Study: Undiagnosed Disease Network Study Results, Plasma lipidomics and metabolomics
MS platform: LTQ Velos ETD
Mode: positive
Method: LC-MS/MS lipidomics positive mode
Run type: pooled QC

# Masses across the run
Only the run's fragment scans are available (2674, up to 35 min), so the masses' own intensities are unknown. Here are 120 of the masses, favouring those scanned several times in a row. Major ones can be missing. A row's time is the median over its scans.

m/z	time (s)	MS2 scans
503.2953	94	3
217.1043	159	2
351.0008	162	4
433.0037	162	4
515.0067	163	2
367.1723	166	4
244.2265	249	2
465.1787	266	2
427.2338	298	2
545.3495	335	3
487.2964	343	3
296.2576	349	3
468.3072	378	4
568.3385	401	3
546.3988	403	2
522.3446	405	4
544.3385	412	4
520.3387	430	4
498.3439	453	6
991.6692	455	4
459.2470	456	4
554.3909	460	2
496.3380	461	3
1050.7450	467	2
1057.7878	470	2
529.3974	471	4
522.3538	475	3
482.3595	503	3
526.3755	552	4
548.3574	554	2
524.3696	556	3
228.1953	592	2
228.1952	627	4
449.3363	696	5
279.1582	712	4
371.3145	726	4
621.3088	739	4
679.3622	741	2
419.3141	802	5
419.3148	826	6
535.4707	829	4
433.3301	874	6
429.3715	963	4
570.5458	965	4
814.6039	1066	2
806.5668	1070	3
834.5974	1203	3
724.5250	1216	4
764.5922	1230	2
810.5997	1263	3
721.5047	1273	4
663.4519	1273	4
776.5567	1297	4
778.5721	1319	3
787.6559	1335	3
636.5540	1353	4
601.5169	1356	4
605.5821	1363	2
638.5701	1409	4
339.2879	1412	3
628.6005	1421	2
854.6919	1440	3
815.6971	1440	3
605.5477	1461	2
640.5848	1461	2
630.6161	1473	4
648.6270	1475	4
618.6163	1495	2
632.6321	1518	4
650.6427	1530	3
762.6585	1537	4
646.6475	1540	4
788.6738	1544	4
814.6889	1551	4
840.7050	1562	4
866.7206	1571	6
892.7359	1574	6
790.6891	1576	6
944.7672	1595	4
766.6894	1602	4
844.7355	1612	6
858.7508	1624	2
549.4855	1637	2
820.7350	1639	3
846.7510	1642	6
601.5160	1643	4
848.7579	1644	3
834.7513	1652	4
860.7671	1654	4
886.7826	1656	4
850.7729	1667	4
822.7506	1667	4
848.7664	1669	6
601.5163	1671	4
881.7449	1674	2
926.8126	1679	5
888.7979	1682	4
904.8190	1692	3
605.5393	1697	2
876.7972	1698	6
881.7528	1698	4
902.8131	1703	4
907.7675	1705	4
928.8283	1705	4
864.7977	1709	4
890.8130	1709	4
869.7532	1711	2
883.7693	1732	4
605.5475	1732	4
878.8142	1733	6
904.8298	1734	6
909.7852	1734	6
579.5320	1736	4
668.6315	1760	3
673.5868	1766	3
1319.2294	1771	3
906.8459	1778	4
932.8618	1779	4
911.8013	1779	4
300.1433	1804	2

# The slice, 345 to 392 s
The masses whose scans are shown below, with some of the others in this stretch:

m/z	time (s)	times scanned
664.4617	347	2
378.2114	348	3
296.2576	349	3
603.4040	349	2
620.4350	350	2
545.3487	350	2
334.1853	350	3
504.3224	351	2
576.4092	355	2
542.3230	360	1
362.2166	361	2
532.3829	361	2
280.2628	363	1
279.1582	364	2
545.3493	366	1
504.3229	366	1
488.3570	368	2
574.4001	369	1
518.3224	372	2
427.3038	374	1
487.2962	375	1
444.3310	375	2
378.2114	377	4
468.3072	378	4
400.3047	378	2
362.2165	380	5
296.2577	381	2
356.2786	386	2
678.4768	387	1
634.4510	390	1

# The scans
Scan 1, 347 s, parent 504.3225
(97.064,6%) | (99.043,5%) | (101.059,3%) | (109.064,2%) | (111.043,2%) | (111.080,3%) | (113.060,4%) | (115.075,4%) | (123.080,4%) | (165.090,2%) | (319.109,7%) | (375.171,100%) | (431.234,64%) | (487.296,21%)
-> Ion formula probably C29H47NO4P+. Estimated probability 0.59.
Fragment ions: 487.296 = C29H44O4P+ | 431.234 = C25H36O4P+ | 375.171 = C21H28O4P+ | 319.109 = C17H20O4P+ | 97.064 = C6H9O+
Candidates for C29H43O4P [M+NH4]+, with the chance of each: CC(C)(C)c1cc2c(c(C(C)(C)C)c1)OP(=O)(O)Oc1c(cc(C(C)(C)C)cc1C(C)(C)C)C2, p=47% | something else, p=53%

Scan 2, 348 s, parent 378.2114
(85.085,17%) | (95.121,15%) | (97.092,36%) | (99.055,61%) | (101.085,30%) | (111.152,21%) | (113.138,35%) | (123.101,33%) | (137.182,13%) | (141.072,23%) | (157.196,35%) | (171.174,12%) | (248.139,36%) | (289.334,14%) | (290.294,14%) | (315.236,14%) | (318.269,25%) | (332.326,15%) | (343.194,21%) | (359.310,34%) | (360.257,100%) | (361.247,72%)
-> By mass alone: 99.055 C4H7N2O+. No formula scored well. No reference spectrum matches.

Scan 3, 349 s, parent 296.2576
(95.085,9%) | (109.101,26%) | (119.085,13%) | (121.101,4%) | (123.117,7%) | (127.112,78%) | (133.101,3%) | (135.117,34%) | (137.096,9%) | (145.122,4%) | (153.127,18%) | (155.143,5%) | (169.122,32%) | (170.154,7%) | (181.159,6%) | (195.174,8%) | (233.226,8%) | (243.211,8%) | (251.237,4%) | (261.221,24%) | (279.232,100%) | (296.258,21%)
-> The ion is C18H34NO2+. Estimated probability 0.98.
Fragment ions: 296.258 = C18H34NO2+ precursor | 279.232 = C18H31O2+ | 261.221 = C18H29O+ | 243.211 = C18H27+ | 233.226 = C17H29+ | 195.174 = C13H23O+ | 181.159 = C12H21O+ | 170.154 = C10H20NO+ | 169.122 = C10H17O2+ | 155.143 = C10H19O+ | 153.127 = C10H17O+ | 137.096 = C9H13O+ | 135.117 = C10H15+ | 127.112 = C8H15O+ | 123.117 = C9H15+ | 121.101 = C9H13+ | 119.085 = C9H11+ | 109.101 = C8H13+ | 95.085 = C7H11+

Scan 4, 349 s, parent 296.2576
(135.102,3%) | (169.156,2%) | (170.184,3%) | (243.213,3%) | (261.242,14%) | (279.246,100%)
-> The ion is C18H34NO2+. A better scan would help confirm this. Much of the strong signal is not assigned to this ion.

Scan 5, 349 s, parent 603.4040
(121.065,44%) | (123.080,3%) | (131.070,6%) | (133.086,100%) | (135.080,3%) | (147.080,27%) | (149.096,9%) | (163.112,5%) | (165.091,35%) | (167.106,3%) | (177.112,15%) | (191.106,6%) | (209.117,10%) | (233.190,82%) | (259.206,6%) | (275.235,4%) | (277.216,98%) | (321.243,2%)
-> By mass alone: 149.096 C10H13O+, 133.086 C6H13O3+, 131.070 C6H11O3+, 121.065 C8H9O+. Tentative formulas, best first: C39H55O5+ 0.23. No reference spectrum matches.

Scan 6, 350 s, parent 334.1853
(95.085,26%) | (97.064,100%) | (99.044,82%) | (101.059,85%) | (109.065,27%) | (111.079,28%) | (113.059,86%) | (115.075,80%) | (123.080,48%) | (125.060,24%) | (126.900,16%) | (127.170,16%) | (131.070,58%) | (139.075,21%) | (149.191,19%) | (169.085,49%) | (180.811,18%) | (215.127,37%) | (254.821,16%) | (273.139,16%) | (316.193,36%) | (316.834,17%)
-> Likely formula C15H24O7 ([M+NH4]+, ion C15H28NO7+). A better scan would help confirm this. Estimated probability 0.73.
Fragment ions: 215.127 = C11H19O4+ | 169.085 = C9H13O3+ | 139.075 = C8H11O2+ | 131.070 = C6H11O3+ | 125.060 = C7H9O2+ | 123.080 = C8H11O+ | 115.075 = C6H11O2+ | 113.059 = C6H9O2+ | 111.079 = C7H11O+ | 109.065 = C7H9O+ | 101.059 = C5H9O2+ | 99.044 = C5H7O2+ | 97.064 = C6H9O+ | 95.085 = C7H11+

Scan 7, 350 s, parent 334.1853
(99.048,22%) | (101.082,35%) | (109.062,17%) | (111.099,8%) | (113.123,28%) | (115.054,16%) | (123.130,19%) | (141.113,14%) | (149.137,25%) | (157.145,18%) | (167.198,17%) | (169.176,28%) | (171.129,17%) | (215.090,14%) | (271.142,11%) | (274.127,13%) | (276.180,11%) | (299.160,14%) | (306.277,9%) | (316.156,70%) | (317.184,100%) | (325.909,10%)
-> Ion formula probably C15H28NO7+. A better scan would help confirm this.

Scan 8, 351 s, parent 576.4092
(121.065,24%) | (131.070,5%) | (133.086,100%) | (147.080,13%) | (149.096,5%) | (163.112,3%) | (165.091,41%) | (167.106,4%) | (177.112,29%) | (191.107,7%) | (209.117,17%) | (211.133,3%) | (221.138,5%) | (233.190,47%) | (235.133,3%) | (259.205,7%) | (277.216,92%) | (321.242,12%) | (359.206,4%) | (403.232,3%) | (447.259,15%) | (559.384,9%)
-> [M+NH4]+ of C30H54O9; best candidate, uncertain: Anapoe-X-114, CC(C)(C)CC(C)(C)c1ccc(OCCOCCOCCOCCOCCOCCOCCOCCO)cc1. Estimated probability 0.61. Class: Benzene and substituted derivatives.
Fragment ions: 559.384 = C30H55O9+ | 447.259 = C22H39O9+ | 277.216 = C18H29O2+ | 259.205 = C18H27O+ | 233.190 = C16H25O+ | 221.138 = C10H21O5+ | 209.117 = C12H17O3+ | 191.107 = C12H15O2+ | 177.112 = C8H17O4+ | 167.106 = C10H15O2+ | 165.091 = C10H13O2+ | 149.096 = C10H13O+ | 147.080 = C10H11O+ | 133.086 = C6H13O3+ | 131.070 = C6H11O3+ | 121.065 = C8H9O+
Candidates for C30H54O9 [M+NH4]+, with the chance of each: Anapoe-X-114, CC(C)(C)CC(C)(C)c1ccc(OCCOCCOCCOCCOCCOCCOCCOCCO)cc1, p=61% | something else, p=39%

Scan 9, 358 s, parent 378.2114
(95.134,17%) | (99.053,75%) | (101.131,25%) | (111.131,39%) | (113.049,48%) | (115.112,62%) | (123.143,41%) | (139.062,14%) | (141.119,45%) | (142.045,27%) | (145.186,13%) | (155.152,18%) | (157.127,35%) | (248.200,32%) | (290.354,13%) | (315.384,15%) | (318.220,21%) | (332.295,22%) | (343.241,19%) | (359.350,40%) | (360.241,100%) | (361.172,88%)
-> By mass alone: 115.112 C7H15O+. No formula scored well. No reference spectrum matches.

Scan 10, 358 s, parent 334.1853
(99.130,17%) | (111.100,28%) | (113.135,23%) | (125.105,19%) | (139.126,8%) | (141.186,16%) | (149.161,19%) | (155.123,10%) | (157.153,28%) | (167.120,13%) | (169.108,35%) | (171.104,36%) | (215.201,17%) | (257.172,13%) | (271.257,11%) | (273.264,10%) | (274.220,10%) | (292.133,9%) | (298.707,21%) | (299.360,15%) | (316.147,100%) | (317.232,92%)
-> The ion is C15H28NO7+. A better scan would help confirm this. Much of the strong signal is not assigned to this ion.

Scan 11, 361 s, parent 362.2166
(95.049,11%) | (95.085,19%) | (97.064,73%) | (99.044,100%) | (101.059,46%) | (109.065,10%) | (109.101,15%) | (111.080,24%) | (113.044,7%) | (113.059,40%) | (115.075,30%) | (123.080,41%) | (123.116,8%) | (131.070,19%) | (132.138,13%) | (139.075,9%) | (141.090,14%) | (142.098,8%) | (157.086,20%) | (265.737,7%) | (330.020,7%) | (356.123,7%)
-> Likely formula C17H28O7 ([M+NH4]+, ion C17H32NO7+). Estimated probability 0.80.
Fragment ions: 157.086 = C8H13O3+ | 141.090 = C8H13O2+ | 139.075 = C8H11O2+ | 131.070 = C6H11O3+ | 123.116 = C9H15+ | 123.080 = C8H11O+ | 115.075 = C6H11O2+ | 113.059 = C6H9O2+ | 111.080 = C7H11O+ | 109.101 = C8H13+ | 109.065 = C7H9O+ | 101.059 = C5H9O2+ | 99.044 = C5H7O2+ | 97.064 = C6H9O+ | 95.085 = C7H11+ | 95.049 = C6H7O+

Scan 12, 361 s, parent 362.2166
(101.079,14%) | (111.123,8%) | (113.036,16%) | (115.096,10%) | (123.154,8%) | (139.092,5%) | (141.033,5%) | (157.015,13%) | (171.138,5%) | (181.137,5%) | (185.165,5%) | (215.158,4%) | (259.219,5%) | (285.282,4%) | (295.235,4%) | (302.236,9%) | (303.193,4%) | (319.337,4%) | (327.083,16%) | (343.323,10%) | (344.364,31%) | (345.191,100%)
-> The ion is C17H32NO7+. A better scan would help confirm this.

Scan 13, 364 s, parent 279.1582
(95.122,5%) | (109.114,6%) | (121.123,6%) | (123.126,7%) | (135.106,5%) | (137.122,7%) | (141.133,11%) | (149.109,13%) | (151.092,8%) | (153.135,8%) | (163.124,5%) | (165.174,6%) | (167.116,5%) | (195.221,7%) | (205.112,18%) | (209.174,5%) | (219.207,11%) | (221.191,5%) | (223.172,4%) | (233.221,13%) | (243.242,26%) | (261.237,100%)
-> The ion is C16H23O4+. A better scan would help confirm this. Much of the strong signal is not assigned to this ion.

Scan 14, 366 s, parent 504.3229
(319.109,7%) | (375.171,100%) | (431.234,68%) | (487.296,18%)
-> Ion formula probably C29H47NO4P+. Estimated probability 0.59.
Fragment ions: 487.296 = C29H44O4P+ | 431.234 = C25H36O4P+ | 375.171 = C21H28O4P+ | 319.109 = C17H20O4P+
Candidates for C29H43O4P [M+NH4]+, with the chance of each: CC(C)(C)c1cc2c(c(C(C)(C)C)c1)OP(=O)(O)Oc1c(cc(C(C)(C)C)cc1C(C)(C)C)C2, p=47% | something else, p=53%

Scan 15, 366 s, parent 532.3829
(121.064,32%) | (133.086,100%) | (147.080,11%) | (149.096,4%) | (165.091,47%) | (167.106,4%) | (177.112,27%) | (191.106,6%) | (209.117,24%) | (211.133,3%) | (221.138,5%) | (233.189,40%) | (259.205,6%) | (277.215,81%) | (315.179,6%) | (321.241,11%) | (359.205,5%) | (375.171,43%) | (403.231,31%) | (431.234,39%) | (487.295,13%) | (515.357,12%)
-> Likely CC(C)(C)CC(C)(C)c1ccc(OCCOCCOCCOCCOCCOCCOCCO)cc1 (C28H50O8, [M+NH4]+). Estimated probability 0.73. Class: Benzene and substituted derivatives.
Fragment ions: 515.357 = C28H51O8+ | 403.231 = C20H35O8+ (piece *c1ccc(OCCOCCOCCOCCOCCOCCOCCO)cc1) | 359.205 = C18H31O7+ | 315.179 = C16H27O6+ | 277.215 = C18H29O2+ (piece *CCOCCOc1ccc(C(C)(C)CC(C)(C)C)cc1) | 259.205 = C18H27O+ | 233.189 = C16H25O+ (piece *CCOc1ccc(C(C)(C)CC(C)(C)C)cc1) | 209.117 = C12H17O3+ | 191.106 = C12H15O2+ | 165.091 = C10H13O2+ | 147.080 = C10H11O+ | 121.064 = C8H9O+
Candidates for C28H50O8 [M+NH4]+, with the chance of each: CC(C)(C)CC(C)(C)c1ccc(OCCOCCOCCOCCOCCOCCOCCO)cc1, p=73% | something else, p=27%

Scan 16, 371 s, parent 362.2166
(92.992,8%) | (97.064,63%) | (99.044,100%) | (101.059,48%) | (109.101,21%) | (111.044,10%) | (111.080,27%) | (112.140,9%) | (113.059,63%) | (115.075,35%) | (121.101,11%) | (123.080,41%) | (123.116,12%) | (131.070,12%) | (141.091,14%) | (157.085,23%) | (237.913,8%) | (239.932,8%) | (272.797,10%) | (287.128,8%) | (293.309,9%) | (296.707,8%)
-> Likely formula C17H28O7 ([M+NH4]+, ion C17H32NO7+). Estimated probability 0.78.
Fragment ions: 157.085 = C8H13O3+ | 141.091 = C8H13O2+ | 131.070 = C6H11O3+ | 123.116 = C9H15+ | 123.080 = C8H11O+ | 121.101 = C9H13+ | 115.075 = C6H11O2+ | 113.059 = C6H9O2+ | 111.080 = C7H11O+ | 111.044 = C6H7O2+ | 109.101 = C8H13+ | 101.059 = C5H9O2+ | 99.044 = C5H7O2+ | 97.064 = C6H9O+

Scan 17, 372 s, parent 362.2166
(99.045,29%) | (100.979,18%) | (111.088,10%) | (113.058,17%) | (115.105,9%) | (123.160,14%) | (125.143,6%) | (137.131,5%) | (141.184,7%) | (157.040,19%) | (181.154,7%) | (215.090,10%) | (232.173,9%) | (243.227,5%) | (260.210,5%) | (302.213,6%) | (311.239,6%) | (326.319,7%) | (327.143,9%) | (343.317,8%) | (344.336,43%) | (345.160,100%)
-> The ion is C17H32NO7+. A better scan would help confirm this. Much of the strong signal is not assigned to this ion.

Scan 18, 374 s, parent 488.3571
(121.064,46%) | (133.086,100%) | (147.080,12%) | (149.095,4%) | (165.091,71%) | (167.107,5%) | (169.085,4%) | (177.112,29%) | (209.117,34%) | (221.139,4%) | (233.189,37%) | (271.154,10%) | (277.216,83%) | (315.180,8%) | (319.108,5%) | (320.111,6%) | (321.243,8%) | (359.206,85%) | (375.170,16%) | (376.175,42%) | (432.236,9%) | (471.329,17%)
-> Likely CC(C)(C)CC(C)(C)c1ccc(OCCOCCOCCOCCOCCOCCO)cc1 (C26H46O7, [M+NH4]+). Estimated probability 0.72. Class: Benzene and substituted derivatives.
Fragment ions: 471.329 = C26H47O7+ | 359.206 = C18H31O7+ (piece *c1ccc(OCCOCCOCCOCCOCCOCCO)cc1) | 315.180 = C16H27O6+ | 271.154 = C14H23O5+ | 233.189 = C16H25O+ (piece *CCOc1ccc(C(C)(C)CC(C)(C)C)cc1) | 209.117 = C12H17O3+ | 169.085 = C9H13O3+ | 167.107 = C10H15O2+ | 165.091 = C10H13O2+ | 147.080 = C10H11O+ | 121.064 = C8H9O+
Candidates for C26H46O7 [M+NH4]+, with the chance of each: CC(C)(C)CC(C)(C)c1ccc(OCCOCCOCCOCCOCCOCCO)cc1, p=72% | something else, p=28%

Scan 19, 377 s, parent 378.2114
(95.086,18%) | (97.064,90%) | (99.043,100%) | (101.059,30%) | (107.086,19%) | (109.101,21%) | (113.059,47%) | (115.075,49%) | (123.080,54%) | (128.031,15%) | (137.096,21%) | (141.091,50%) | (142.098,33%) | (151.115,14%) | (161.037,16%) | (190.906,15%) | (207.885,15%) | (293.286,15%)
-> Ion formula probably C17H32NO8+. The call may need more than this one scan. Estimated probability 0.53.
Fragment ions: 141.091 = C8H13O2+ | 137.096 = C9H13O+ | 123.080 = C8H11O+ | 115.075 = C6H11O2+ | 113.059 = C6H9O2+ | 109.101 = C8H13+ | 107.086 = C8H11+ | 101.059 = C5H9O2+ | 99.043 = C5H7O2+ | 97.064 = C6H9O+ | 95.086 = C7H11+

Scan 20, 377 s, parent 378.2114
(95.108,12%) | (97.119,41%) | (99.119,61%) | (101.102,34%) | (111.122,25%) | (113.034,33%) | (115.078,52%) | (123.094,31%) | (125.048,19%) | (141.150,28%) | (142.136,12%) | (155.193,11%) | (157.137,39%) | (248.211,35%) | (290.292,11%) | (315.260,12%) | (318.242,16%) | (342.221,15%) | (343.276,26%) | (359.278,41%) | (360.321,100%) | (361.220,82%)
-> By mass alone: 113.034 C4H5N2O2+. No formula scored well. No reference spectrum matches.

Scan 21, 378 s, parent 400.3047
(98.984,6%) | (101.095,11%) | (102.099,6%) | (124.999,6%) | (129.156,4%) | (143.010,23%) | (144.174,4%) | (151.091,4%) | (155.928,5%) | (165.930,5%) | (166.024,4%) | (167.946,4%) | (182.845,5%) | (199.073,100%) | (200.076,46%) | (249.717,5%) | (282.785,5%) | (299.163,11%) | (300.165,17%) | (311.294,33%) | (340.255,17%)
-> Ion formula probably C22H42NO5+. A better scan would help confirm this.

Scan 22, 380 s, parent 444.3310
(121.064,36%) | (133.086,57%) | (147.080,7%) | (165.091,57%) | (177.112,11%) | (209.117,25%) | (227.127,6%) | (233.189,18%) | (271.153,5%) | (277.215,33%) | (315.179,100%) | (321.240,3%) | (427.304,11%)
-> Likely CC(C)(C)CC(C)(C)c1ccc(OCCOCCOCCOCCOCCO)cc1 (C24H42O6, [M+NH4]+). Estimated probability 0.71. Class: Benzene and substituted derivatives.
Fragment ions: 427.304 = C24H43O6+ | 315.179 = C16H27O6+ (piece *c1ccc(OCCOCCOCCOCCOCCO)cc1) | 271.153 = C14H23O5+ | 233.189 = C16H25O+ (piece *CCOc1ccc(C(C)(C)CC(C)(C)C)cc1) | 227.127 = C12H19O4+ | 209.117 = C12H17O3+ | 165.091 = C10H13O2+ | 147.080 = C10H11O+ | 121.064 = C8H9O+
Candidates for C24H42O6 [M+NH4]+, with the chance of each: CC(C)(C)CC(C)(C)c1ccc(OCCOCCOCCOCCOCCO)cc1, p=71% | CCCCCC(C)(C)c1ccc(OCCOCCOCCOCCOCCO)cc1, p=4% | something else, p=25%

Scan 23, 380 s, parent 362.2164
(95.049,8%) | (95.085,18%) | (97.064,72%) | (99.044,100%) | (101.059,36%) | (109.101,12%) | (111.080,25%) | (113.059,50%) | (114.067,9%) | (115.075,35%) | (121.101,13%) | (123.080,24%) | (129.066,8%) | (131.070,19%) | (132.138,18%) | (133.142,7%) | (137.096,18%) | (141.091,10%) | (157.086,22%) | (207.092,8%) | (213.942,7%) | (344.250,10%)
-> Likely formula C17H28O7 ([M+NH4]+, ion C17H32NO7+). Estimated probability 0.80.
Fragment ions: 157.086 = C8H13O3+ | 141.091 = C8H13O2+ | 137.096 = C9H13O+ | 131.070 = C6H11O3+ | 123.080 = C8H11O+ | 121.101 = C9H13+ | 115.075 = C6H11O2+ | 113.059 = C6H9O2+ | 111.080 = C7H11O+ | 109.101 = C8H13+ | 101.059 = C5H9O2+ | 99.044 = C5H7O2+ | 97.064 = C6H9O+ | 95.085 = C7H11+ | 95.049 = C6H7O+

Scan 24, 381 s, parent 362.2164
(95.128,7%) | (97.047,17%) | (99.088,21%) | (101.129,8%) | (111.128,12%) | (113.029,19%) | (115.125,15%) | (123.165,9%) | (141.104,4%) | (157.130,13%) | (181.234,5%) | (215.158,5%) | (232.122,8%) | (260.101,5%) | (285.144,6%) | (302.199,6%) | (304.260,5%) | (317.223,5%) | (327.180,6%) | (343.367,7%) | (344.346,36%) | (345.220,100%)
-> The ion is C17H32NO7+. A better scan would help confirm this. Much of the strong signal is not assigned to this ion.

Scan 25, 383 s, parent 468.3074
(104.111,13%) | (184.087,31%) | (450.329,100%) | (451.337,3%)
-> The ion is C22H47NO7P+. A better scan would help confirm this. Much of the strong signal is not assigned to this ion.

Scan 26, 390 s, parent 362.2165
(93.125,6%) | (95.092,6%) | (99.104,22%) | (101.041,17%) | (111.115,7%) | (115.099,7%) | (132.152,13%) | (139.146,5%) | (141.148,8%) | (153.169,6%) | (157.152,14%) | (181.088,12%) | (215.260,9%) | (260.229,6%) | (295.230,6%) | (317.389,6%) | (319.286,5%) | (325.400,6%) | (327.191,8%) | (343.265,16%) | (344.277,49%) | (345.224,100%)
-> The ion is C17H32NO7+. A better scan would help confirm this.

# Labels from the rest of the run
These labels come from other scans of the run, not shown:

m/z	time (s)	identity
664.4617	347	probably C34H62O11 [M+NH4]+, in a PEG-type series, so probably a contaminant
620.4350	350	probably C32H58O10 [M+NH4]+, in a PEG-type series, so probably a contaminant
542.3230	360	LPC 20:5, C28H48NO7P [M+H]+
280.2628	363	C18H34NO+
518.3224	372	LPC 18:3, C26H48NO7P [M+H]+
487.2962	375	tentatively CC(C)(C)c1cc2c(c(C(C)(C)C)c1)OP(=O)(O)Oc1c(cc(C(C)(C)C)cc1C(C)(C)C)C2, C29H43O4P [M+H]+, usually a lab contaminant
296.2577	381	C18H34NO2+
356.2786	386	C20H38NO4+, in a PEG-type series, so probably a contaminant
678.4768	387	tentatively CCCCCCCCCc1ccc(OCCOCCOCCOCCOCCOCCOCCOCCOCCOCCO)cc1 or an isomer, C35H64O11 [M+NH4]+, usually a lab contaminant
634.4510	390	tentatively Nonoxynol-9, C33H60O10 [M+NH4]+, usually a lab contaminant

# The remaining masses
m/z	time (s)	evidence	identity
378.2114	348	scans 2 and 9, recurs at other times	unlabelled (perhaps background, or a peak's tail)
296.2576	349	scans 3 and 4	C18H34NO2+
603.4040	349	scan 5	unlabelled
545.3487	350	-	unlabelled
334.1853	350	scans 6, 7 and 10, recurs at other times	probably C15H24O7 [M+NH4]+ (perhaps background, or a peak's tail)
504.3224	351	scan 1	tentatively C29H47NO4P+
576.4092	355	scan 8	tentatively Anapoe-X-114, C30H54O9 [M+NH4]+, usually a lab contaminant
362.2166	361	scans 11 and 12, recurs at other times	probably C17H28O7 [M+NH4]+ (perhaps background, or a peak's tail)
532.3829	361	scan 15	likely CC(C)(C)CC(C)(C)c1ccc(OCCOCCOCCOCCOCCOCCOCCO)cc1, C28H50O8 [M+NH4]+, usually a lab contaminant
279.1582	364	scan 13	probably C16H23O4+ (the spectrum may be mixed)
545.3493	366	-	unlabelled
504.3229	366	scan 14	tentatively C29H47NO4P+
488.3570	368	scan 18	likely CC(C)(C)CC(C)(C)c1ccc(OCCOCCOCCOCCOCCOCCO)cc1, C26H46O7 [M+NH4]+, usually a lab contaminant
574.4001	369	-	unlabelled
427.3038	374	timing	probably [M+H]+ of the molecule that gives 444.3310 (likely CC(C)(C)CC(C)(C)c1ccc(OCCOCCOCCOCCOCCO)cc1), usually a lab contaminant
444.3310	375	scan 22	likely CC(C)(C)CC(C)(C)c1ccc(OCCOCCOCCOCCOCCO)cc1, C24H42O6 [M+NH4]+, usually a lab contaminant
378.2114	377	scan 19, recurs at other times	tentatively C17H32NO8+ (perhaps background, or a peak's tail)
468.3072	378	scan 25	probably C22H47NO7P+ (the spectrum may be mixed)
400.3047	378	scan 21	tentatively C22H42NO5+, in a PEG-type series, so probably a contaminant
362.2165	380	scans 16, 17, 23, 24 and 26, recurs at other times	probably C17H28O7 [M+NH4]+ (perhaps background, or a peak's tail)

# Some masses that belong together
- At 375 s, 2 masses probably come from one molecule, likely CC(C)(C)CC(C)(C)c1ccc(OCCOCCOCCOCCOCCO)cc1 (C24H42O6), usually a lab contaminant: 444.3310 [M+NH4]+ and 427.3038 [M+H]+.